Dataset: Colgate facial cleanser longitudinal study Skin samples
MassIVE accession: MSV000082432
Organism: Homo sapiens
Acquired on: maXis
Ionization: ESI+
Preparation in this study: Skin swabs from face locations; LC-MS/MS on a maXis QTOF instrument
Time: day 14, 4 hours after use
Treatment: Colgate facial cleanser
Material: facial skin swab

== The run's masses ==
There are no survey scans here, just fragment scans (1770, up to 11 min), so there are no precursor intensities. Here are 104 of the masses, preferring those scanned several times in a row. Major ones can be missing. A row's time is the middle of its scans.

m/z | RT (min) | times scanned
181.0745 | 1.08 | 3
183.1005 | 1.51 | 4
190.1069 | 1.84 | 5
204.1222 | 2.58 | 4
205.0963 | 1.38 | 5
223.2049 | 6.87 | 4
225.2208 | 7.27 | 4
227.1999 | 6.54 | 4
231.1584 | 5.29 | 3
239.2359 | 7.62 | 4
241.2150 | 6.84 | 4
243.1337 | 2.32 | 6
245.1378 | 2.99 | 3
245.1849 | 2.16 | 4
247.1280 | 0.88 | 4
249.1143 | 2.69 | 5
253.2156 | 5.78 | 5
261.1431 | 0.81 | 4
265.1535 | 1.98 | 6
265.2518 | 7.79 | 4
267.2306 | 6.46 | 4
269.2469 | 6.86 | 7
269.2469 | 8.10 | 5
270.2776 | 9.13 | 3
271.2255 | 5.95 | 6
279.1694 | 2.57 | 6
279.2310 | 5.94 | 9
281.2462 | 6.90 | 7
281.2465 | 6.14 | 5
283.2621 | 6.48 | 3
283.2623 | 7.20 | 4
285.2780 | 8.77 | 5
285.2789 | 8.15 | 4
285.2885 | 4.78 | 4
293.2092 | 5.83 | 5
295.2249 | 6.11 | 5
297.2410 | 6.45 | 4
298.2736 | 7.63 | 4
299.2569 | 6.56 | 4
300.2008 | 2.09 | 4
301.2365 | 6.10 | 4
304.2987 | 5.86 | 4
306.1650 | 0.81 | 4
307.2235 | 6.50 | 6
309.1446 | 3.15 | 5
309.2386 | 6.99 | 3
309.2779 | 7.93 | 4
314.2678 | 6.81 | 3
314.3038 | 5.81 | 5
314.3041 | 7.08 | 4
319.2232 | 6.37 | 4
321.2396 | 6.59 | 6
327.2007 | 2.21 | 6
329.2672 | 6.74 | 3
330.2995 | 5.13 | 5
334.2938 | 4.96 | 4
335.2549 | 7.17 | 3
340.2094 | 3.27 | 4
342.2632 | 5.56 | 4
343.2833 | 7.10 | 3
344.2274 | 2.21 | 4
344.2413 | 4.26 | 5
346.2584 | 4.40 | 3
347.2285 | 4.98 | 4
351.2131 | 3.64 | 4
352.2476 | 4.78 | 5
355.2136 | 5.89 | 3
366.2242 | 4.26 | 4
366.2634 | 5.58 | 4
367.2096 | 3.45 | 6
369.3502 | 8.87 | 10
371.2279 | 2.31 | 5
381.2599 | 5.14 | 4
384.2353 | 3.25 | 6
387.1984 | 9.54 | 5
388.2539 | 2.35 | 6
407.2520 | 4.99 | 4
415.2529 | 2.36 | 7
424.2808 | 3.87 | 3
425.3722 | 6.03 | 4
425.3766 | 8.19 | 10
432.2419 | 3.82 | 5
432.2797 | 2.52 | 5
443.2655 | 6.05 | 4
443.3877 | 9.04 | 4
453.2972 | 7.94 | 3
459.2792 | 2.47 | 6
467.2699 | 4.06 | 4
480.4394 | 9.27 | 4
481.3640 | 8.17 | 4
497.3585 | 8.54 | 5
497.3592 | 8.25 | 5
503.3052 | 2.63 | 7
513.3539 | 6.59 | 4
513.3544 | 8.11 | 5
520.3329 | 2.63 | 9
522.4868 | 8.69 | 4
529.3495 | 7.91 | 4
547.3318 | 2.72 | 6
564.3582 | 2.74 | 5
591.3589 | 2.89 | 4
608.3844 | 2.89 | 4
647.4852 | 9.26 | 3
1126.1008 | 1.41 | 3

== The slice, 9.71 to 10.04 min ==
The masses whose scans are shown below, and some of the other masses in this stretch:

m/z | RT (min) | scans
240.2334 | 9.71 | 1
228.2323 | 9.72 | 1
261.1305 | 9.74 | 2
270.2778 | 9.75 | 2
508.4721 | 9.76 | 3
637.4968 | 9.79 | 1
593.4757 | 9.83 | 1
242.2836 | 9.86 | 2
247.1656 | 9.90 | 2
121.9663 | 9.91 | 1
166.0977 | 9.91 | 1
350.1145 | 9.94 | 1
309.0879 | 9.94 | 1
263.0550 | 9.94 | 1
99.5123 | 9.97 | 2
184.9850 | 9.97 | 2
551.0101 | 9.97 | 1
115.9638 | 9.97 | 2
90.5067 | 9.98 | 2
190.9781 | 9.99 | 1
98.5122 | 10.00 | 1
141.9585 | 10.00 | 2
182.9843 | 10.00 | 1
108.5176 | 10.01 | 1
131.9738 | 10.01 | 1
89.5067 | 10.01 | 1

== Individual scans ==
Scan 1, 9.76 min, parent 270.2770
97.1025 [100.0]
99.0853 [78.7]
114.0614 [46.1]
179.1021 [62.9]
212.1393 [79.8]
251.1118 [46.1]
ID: Ion formula probably C17H36NO+. This scan alone may not settle the call.

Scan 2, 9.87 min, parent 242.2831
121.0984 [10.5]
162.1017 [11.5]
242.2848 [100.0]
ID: The ion is C16H36N+. This scan alone may not settle the call.

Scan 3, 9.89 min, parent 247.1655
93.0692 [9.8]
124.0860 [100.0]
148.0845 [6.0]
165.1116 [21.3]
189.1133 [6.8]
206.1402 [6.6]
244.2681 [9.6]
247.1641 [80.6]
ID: Ion formula probably C12H19N6+.
Peaks:
- 93.0692: C7H9+
- 124.0860: C6H10N3+
- 189.1133: C10H13N4+
- 206.1402: C10H16N5+
- 247.1641: precursor

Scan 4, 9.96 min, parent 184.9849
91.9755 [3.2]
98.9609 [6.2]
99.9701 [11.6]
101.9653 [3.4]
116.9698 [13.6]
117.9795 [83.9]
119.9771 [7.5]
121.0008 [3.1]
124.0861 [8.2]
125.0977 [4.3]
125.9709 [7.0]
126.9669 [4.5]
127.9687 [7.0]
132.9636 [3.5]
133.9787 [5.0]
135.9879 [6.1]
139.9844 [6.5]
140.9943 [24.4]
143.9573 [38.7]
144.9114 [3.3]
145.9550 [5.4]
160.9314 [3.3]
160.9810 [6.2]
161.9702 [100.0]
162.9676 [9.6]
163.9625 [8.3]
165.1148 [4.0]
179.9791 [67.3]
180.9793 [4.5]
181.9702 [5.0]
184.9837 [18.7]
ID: Likely inorganic or metal-containing ion.

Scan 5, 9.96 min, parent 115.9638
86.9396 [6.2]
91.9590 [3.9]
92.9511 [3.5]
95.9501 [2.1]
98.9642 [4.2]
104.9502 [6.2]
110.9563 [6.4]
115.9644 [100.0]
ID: Likely inorganic or metal-containing ion.

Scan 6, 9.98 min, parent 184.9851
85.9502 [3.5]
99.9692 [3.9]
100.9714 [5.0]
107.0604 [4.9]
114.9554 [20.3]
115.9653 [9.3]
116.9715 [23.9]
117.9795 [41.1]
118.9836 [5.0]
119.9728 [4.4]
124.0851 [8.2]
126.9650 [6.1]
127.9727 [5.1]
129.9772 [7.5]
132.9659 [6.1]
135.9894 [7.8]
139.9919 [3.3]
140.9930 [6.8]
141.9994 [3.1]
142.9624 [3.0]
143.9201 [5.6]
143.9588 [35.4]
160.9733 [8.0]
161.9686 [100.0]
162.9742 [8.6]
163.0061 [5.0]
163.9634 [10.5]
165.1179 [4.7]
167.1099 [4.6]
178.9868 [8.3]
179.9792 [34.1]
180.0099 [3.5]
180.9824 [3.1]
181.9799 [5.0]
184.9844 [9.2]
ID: Likely inorganic or metal-containing ion.

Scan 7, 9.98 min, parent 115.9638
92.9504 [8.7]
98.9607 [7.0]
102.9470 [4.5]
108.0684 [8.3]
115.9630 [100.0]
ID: Likely inorganic or metal-containing ion.

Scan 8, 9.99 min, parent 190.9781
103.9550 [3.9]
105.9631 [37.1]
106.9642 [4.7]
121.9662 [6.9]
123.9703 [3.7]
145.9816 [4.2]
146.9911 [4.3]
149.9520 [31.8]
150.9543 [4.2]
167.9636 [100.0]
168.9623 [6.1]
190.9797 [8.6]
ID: Likely inorganic or metal-containing ion.

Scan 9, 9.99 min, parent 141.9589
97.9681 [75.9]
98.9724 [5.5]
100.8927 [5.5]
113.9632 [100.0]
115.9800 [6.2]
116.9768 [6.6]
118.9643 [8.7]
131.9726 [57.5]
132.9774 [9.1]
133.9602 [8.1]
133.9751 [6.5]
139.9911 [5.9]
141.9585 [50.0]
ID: Likely inorganic or metal-containing ion.

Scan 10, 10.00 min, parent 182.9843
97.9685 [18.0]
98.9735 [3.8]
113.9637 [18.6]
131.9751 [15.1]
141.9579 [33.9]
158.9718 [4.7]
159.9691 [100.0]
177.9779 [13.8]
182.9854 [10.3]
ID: Likely inorganic or metal-containing ion.

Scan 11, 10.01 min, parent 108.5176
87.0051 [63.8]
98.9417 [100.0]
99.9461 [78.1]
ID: Likely inorganic or metal-containing ion. This scan alone may not settle the call.

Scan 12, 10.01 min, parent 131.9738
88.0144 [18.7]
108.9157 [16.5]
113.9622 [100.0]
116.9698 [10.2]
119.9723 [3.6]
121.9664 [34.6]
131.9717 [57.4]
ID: Reads as iron adduct ion (FeC2H6NO2+). This scan alone may not settle the call.

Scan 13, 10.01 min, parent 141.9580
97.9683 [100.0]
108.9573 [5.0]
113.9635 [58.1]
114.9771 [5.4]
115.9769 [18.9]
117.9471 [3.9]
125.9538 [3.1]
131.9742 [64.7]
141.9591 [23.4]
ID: Likely inorganic or metal-containing ion.

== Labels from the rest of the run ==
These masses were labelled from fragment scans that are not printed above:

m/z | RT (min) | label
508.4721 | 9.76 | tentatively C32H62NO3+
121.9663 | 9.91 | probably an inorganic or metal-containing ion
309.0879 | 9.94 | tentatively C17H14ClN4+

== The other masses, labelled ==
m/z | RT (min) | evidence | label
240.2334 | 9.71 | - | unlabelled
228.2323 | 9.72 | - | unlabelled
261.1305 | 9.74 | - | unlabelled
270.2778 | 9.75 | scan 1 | tentatively C17H36NO+
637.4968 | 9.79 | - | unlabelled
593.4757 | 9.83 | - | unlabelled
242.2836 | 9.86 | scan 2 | probably C16H36N+
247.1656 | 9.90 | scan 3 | tentatively C12H19N6+
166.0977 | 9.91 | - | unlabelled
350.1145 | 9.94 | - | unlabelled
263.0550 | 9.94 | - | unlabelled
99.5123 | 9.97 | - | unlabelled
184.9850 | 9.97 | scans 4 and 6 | probably an inorganic or metal-containing ion
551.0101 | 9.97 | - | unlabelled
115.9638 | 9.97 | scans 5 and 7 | probably an inorganic or metal-containing ion
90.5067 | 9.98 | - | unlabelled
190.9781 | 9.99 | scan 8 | probably an inorganic or metal-containing ion
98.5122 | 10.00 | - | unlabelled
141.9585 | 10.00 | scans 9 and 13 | probably an inorganic or metal-containing ion
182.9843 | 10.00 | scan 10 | probably an inorganic or metal-containing ion
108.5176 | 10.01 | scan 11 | probably an inorganic or metal-containing ion
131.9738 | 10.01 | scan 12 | probably an iron adduct ion
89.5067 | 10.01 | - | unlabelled